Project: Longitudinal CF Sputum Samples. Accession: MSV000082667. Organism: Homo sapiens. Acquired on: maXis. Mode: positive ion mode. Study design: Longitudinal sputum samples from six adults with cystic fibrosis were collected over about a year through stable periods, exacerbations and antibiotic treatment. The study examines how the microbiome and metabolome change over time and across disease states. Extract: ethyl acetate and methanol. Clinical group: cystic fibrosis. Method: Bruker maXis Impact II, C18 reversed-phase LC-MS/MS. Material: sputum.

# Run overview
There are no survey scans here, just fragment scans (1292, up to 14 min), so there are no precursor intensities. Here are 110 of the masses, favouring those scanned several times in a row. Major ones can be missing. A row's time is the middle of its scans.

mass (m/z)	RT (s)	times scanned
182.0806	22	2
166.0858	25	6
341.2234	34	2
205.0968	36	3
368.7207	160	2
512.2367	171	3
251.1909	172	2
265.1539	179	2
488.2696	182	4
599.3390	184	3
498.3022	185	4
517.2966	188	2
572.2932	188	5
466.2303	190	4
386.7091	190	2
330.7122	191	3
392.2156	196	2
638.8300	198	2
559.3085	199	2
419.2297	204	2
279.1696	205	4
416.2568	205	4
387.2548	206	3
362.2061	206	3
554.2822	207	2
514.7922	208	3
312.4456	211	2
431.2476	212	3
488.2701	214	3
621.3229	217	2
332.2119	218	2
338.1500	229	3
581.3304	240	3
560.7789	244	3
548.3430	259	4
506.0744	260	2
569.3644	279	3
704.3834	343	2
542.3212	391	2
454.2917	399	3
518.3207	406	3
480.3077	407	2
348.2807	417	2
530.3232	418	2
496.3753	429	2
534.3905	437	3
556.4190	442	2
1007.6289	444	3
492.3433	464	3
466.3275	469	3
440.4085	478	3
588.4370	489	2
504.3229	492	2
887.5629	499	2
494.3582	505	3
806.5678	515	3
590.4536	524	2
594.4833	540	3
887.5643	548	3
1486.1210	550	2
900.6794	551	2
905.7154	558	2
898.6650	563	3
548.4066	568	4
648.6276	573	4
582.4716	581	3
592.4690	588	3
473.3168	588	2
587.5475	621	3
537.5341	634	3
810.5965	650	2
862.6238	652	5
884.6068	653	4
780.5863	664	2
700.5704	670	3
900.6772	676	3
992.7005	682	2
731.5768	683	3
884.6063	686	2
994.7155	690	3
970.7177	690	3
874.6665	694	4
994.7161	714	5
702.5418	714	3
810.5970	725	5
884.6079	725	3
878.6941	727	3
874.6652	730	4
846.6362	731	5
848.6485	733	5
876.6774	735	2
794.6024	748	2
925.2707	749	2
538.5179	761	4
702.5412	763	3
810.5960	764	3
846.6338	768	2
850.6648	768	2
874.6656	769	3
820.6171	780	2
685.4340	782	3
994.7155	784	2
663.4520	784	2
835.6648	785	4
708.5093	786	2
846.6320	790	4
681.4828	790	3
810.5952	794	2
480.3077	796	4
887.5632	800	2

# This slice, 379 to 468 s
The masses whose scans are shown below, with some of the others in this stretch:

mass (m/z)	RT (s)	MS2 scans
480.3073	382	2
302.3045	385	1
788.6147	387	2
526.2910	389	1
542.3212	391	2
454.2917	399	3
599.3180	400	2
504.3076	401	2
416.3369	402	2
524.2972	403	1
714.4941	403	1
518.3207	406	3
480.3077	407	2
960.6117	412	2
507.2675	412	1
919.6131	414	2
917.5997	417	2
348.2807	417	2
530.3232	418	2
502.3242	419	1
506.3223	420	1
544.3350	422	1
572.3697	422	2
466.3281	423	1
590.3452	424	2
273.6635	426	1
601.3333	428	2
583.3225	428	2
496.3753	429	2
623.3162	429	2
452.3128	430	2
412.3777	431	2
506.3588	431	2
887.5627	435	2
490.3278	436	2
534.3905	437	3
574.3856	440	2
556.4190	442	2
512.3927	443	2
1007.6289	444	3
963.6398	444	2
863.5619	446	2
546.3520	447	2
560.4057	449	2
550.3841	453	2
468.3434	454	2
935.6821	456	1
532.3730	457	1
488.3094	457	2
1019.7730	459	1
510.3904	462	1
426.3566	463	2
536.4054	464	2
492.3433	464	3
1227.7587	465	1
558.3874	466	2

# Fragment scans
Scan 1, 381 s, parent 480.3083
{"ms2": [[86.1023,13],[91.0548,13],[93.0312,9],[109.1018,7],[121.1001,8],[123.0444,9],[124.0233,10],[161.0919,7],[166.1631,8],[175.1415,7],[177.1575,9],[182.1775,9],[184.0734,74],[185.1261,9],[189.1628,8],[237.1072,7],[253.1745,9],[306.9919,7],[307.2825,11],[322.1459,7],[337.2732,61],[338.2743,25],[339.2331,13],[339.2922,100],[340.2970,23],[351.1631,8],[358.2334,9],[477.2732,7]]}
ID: Tentative composition C23H47NO7P+.

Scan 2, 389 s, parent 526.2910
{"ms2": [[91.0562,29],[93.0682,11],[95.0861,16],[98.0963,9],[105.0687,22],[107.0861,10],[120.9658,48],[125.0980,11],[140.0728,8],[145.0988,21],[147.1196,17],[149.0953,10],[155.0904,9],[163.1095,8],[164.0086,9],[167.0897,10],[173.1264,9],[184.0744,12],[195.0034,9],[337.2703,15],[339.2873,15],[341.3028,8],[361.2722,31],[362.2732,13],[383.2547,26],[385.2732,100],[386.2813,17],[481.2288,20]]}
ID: Composition C27H45NO7P+; not identified further.
Fragment ions: 95.0861 = C7H11+; 98.0963 = C6H12N+; 105.0687 = C8H9+; 107.0861 = C8H11+; 149.0953 = C10H13O+; 339.2873 = C21H39O3+; 341.3028 = C21H41O3+; 361.2722 = C23H37O3+; 383.2547 = C18H40O6P+; 385.2732 = C25H37O3+; 386.2813 = C21H41NO3P+

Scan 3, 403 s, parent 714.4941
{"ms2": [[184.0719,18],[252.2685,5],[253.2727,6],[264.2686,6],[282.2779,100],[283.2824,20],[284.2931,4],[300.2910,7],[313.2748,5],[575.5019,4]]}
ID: Candidate ion formulas, none certain: C42H68NO8+ 0.14.

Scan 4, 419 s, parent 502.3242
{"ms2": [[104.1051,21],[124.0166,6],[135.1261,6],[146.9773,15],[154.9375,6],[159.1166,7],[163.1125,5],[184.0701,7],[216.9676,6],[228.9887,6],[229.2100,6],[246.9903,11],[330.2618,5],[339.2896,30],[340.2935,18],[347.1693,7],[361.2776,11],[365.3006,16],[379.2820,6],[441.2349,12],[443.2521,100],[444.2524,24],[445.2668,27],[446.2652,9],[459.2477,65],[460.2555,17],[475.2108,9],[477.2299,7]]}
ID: Tentative composition C24H50NNaO6P+.

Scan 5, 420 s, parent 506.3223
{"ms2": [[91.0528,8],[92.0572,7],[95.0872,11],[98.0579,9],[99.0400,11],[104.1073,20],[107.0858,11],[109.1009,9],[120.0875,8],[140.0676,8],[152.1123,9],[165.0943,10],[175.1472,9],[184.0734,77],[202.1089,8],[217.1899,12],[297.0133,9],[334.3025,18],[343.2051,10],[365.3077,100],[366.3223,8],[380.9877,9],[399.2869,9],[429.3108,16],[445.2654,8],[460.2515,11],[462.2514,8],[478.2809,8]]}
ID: Composition C25H49NO7P+; not identified further.

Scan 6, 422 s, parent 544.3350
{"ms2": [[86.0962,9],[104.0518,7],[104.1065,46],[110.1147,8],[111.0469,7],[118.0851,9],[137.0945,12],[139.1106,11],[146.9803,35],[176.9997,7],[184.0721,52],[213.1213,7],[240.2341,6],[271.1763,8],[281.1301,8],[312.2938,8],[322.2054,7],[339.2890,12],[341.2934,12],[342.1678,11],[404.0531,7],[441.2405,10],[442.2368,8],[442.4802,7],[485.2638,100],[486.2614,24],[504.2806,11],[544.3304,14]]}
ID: A weak lead: LPC 18:1, C26H52NO7P, [M+Na]+.
Fragment ions: 86.0962 = C5H12N+; 104.1065 = C5H14NO+; 118.0851 = C5H12NO2+; 139.1106 = C9H15O+; 339.2890 = C21H39O3+; 342.1678 = C13H29NO7P+; 485.2638 = C23H43NaO7P+; 544.3304 = C26H52NNaO7P+ (precursor)

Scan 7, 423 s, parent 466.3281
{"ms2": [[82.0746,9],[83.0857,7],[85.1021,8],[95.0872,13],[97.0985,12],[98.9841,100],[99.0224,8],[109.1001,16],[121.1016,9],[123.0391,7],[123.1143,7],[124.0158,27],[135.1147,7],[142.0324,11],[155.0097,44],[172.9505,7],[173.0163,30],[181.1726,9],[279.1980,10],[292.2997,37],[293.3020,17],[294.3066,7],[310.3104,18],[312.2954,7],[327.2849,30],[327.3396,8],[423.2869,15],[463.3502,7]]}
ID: Tentative composition C23H49NO6P+.
Fragment ions: 83.0857 = C6H11+; 98.9841 = H4O4P+; 109.1001 = C8H13+; 121.1016 = C9H13+; 124.0158 = C2H7NO3P+; 155.0097 = C3H8O5P+; 292.2997 = C20H38N+; 310.3104 = C20H40NO+; 423.2869 = C21H44O6P+

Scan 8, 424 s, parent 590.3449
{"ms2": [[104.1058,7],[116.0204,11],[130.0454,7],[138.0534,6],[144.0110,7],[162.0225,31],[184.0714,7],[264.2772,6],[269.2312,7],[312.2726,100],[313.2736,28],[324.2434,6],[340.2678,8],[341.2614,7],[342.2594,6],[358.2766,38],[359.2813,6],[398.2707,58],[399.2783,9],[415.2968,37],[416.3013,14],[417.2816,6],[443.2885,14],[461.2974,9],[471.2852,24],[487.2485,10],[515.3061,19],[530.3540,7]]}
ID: Ion C28H52N3O8S+, likely [M+H]+ of C28H51N3O8S; structure open.
Fragment ions: 104.1058 = C5H14NO+; 144.0110 = C5H6NO2S+; 162.0225 = C5H8NO3S+; 312.2726 = C19H38NS+; 324.2434 = C21H30N3+; 341.2614 = C19H37N2OS+; 358.2766 = C20H40NO2S+; 398.2707 = C22H40NO3S+; 415.2968 = C22H43N2O3S+; 417.2816 = C26H41O2S+; 443.2885 = C26H39N2O4+; 471.2852 = C27H39N2O5+

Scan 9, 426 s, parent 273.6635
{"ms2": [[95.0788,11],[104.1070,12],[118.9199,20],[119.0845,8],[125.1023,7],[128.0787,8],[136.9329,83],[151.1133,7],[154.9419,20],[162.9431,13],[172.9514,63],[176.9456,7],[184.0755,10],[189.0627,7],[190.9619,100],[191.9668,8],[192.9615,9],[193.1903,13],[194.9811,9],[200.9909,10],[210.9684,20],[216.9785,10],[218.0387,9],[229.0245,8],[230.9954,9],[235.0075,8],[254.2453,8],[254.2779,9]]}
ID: Unassigned.

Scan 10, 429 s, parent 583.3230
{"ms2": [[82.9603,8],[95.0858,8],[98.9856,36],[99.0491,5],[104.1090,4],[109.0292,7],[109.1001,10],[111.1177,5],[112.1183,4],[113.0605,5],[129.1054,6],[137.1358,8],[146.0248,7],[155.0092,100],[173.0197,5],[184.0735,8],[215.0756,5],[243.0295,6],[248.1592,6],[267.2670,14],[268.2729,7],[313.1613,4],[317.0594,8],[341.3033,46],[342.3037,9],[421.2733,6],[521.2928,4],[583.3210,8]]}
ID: Tentative composition C27H52O11P+. This scan alone may not settle the call.
Fragment ions: 95.0858 = C7H11+; 109.1001 = C8H13+; 155.0092 = C3H8O5P+; 173.0197 = C3H10O6P+; 215.0756 = C6H15O8+; 267.2670 = C18H35O+; 341.3033 = C21H41O3+; 583.3210 = C27H52O11P+ (precursor)

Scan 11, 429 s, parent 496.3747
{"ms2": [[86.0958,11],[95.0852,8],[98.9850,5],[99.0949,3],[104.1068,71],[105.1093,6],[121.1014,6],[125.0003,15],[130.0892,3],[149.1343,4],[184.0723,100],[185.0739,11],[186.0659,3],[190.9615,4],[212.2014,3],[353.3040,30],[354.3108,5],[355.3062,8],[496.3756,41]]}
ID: A weak lead: LPC O-17:0, C25H54NO6P, [M+H]+.
Fragment ions: 86.0958 = C5H12N+; 95.0852 = C7H11+; 104.1068 = C5H14NO+; 121.1014 = C9H13+; 125.0003 = C2H6O4P+; 353.3040 = C22H41O3+; 496.3756 = C25H55NO6P+ (precursor)

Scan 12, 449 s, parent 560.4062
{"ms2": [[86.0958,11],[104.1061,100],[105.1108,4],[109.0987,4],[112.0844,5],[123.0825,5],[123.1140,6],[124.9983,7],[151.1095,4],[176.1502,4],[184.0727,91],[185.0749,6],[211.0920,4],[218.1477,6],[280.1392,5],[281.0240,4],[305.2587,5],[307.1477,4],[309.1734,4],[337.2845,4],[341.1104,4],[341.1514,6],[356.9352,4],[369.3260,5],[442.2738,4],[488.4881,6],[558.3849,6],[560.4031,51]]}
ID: Composition C30H59NO6P+; not identified further. Likely class: Glycerophospholipids.
Fragment ions: 86.0958 = C5H12N+; 104.1061 = C5H14NO+; 337.2845 = C18H42O3P+; 560.4031 = C30H59NO6P+ (precursor)

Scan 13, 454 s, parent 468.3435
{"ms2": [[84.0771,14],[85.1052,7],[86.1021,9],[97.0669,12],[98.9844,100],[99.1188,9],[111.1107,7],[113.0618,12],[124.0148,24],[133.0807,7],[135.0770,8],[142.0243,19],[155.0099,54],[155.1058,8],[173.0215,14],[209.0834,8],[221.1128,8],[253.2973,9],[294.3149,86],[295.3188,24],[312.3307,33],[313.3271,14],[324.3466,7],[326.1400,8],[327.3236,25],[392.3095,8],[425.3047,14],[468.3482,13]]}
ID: A weak lead: LPE O-18:0, C23H50NO6P, [M+H]+. This scan alone may not settle the call.
Fragment ions: 98.9844 = H4O4P+; 124.0148 = C2H7NO3P+; 155.0099 = C3H8O5P+; 155.1058 = C9H15O2+; 294.3149 = C20H40N+; 327.3236 = C21H43O2+; 468.3482 = C23H51NO6P+ (precursor)

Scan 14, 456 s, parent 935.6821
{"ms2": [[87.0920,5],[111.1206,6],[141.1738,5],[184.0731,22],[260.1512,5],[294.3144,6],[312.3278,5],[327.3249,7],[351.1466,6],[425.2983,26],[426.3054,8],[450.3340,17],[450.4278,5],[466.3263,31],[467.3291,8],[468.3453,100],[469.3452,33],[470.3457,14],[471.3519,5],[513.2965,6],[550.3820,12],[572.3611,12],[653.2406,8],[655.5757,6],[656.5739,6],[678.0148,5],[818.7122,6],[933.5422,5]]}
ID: Appears at about the same time as scan 13, and the two masses fit one molecule, C23H50NO6P, as [M+H]+ there and [2M+H]+ here. The ion is then C46H101N2O12P2+.
Fragment ions: 87.0920 = C4H11N2+; 294.3144 = C20H40N+; 327.3249 = C21H43O2+; 425.2983 = C23H41N2O5+; 450.4278 = C29H56NO2+; 466.3263 = C23H49NO6P+

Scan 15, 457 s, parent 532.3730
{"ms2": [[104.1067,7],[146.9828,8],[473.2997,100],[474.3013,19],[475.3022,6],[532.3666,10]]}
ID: Likely the lipid LPC O-18:0 (C26H56NO6P, [M+Na]+).
Fragment ions: 104.1067 = C5H14NO+; 473.2997 = C23H47NaO6P+; 532.3666 = C26H56NNaO6P+ (precursor)

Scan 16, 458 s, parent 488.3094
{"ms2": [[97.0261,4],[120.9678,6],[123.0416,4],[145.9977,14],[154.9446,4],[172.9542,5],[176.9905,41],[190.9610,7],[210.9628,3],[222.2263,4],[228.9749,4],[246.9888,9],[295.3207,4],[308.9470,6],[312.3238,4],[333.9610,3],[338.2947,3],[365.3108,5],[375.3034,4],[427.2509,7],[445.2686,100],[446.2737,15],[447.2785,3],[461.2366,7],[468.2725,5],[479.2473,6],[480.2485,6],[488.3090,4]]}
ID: Ion C23H48NNaO6P+, likely [M+Na]+ of C23H48NO6P; structure open. Likely class: Glycerophospholipids.
Fragment ions: 120.9678 = C2H2O4P+; 145.9977 = C2H6NNaO3P+; 445.2686 = C21H43NaO6P+; 488.3090 = C23H48NNaO6P+ (precursor)

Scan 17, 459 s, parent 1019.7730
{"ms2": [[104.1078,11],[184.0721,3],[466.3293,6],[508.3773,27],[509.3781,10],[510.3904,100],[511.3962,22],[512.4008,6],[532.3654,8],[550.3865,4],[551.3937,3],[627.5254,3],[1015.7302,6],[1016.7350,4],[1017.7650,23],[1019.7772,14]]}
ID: Appears at about the same time as scan 15, and the two masses fit one molecule, C26H56NO6P, as [M+Na]+ there and [2M+H]+ here. That would make the ion C52H113N2O12P2+.
Fragment ions: 508.3773 = C33H50NO3+; 510.3904 = C26H57NO6P+; 1019.7772 = C52H113N2O12P2+ (precursor)

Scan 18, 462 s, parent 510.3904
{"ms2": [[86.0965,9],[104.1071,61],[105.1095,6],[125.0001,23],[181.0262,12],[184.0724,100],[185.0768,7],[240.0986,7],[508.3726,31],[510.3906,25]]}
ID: Comes out with scan 15, and the two masses fit one molecule, C26H56NO6P, as [M+Na]+ there and [M+H]+ here. So this ion is probably C26H57NO6P+.
Fragment ions: 86.0965 = C5H12N+; 104.1071 = C5H14NO+; 125.0001 = C2H6O4P+; 181.0262 = C5H10O5P+; 240.0986 = C8H19NO5P+; 510.3906 = C26H57NO6P+ (precursor)

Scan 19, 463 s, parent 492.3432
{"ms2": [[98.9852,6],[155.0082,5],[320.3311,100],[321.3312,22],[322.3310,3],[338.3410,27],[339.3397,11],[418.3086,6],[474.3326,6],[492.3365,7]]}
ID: Likely the lipid LPE O-20:2 (C25H50NO6P, [M+H]+).
Fragment ions: 320.3311 = C22H42N+; 338.3410 = C22H44NO+; 418.3086 = C22H45NO4P+; 474.3326 = C25H49NO5P+

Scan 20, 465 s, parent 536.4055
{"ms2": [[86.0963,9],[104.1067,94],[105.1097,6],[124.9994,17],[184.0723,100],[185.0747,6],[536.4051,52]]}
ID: A weak lead: LPC O-20:1, C28H58NO6P, [M+H]+.
Fragment ions: 86.0963 = C5H12N+; 104.1067 = C5H14NO+; 124.9994 = C2H6O4P+; 536.4051 = C28H59NO6P+ (precursor)

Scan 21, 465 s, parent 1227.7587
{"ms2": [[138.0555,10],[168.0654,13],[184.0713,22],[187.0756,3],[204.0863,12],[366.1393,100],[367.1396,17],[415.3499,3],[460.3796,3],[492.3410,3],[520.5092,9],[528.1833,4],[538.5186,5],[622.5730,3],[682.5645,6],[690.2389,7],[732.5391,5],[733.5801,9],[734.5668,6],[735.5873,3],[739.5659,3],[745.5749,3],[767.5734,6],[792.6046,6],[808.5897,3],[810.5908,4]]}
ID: [M+H]+ of C60H110N2O23; a weak lead is CCCCCCCCCCCCCC=CC(O)C(COC1OC(CO)C(OC2OC(CO)C(OC3OC(CO)C(O)C(O)C3NC(C)=O)C(OC3OC(CO)C(O)C(O)C3O)C2O)C(O)C1O)NC(=O)CCCCCCCCCCCCCCC or something close to it.
Fragment ions: 138.0555 = C7H8NO2+; 168.0654 = C8H10NO3+; 204.0863 = C8H14NO5+; 366.1393 = C14H24NO10+; 367.1396 = C21H21NO5+•; 732.5391 = C43H74NO8+; 733.5801 = C41H81O10+

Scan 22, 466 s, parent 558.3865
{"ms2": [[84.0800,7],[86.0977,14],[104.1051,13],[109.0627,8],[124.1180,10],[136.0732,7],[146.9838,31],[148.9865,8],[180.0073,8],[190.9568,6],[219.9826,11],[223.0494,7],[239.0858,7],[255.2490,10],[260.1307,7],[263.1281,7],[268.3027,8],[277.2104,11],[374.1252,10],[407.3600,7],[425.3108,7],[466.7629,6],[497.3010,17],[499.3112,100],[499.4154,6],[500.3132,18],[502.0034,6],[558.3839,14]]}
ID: Elutes with scan 20, and together they fit one molecule, C28H58NO6P, as [M+H]+ there and [M+Na]+ here. The ion is then C28H58NNaO6P+.

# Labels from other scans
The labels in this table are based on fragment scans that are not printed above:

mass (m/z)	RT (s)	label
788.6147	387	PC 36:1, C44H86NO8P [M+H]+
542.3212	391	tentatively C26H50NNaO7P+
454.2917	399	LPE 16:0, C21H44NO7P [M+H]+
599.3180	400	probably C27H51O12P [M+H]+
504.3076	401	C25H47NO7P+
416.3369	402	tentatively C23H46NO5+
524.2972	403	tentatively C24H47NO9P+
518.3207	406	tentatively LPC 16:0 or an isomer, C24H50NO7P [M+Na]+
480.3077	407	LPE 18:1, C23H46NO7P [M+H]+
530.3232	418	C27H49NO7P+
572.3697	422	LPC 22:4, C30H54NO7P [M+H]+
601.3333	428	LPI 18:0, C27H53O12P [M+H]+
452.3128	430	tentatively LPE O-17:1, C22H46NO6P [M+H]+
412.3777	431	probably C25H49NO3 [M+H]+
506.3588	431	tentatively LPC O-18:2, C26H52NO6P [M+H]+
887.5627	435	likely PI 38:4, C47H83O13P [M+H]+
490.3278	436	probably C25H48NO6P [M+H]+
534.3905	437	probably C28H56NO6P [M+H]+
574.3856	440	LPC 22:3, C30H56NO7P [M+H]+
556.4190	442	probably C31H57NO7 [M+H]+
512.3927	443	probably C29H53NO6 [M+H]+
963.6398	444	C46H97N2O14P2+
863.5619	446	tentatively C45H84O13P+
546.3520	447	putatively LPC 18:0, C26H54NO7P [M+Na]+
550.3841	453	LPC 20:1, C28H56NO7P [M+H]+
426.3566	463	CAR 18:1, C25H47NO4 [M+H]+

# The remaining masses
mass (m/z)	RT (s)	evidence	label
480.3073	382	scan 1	tentatively C23H47NO7P+
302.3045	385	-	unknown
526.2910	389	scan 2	C27H45NO7P+
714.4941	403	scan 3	unknown
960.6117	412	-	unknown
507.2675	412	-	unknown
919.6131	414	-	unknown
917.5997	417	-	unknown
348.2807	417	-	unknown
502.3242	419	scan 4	tentatively C24H50NNaO6P+
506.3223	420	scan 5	probably C25H49NO7P+
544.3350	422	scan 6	tentatively LPC 18:1, C26H52NO7P [M+Na]+
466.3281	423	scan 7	tentatively C23H49NO6P+
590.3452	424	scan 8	probably C28H51N3O8S [M+H]+
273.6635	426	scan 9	unknown
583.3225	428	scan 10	tentatively C27H52O11P+
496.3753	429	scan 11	tentatively LPC O-17:0, C25H54NO6P [M+H]+
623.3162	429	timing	probably [M+Na]+ of the molecule that gives 601.3333 (LPI 18:0)
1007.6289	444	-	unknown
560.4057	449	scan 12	C30H59NO6P+
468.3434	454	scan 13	tentatively LPE O-18:0, C23H50NO6P [M+H]+
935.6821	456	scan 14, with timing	probably [2M+H]+ of the molecule that gives 468.3434 (tentatively LPE O-18:0)
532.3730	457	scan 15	likely LPC O-18:0, C26H56NO6P [M+Na]+
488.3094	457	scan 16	probably C23H48NO6P [M+Na]+
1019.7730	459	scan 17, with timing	probably [2M+H]+ of the molecule that gives 532.3730 (likely LPC O-18:0)
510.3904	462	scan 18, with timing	probably [M+H]+ of the molecule that gives 532.3730 (likely LPC O-18:0)
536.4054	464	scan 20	tentatively LPC O-20:1, C28H58NO6P [M+H]+
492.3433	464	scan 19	likely LPE O-20:2, C25H50NO6P [M+H]+
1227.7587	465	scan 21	tentatively CCCCCCCCCCCCCC=CC(O)C(COC1OC(CO)C(OC2OC(CO)C(OC3OC(CO)C(O)C(O)C3NC(C)=O)C(OC3OC(CO)C(O)C(O)C3O)C2O)C(O)C1O)NC(=O)CCCCCCCCCCCCCCC or an isomer, C60H110N2O23 [M+H]+
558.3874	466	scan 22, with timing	probably [M+Na]+ of the molecule that gives 536.4054 (tentatively LPC O-20:1)

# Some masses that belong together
- At 428 s, 2 masses probably come from one molecule, LPI 18:0 (C27H53O12P): 601.3333 [M+H]+ and 623.3162 [M+Na]+.
- At 454 s, 2 masses probably come from one molecule, tentatively LPE O-18:0 (C23H50NO6P): 468.3434 [M+H]+ and 935.6821 [2M+H]+.
- At 457 s, 3 masses probably come from one molecule, likely LPC O-18:0 (C26H56NO6P): 532.3730 [M+Na]+, 510.3904 [M+H]+ and 1019.7730 [2M+H]+.
- At 464 s, 2 masses probably come from one molecule, tentatively LPC O-20:1 (C28H58NO6P): 536.4054 [M+H]+ and 558.3874 [M+Na]+.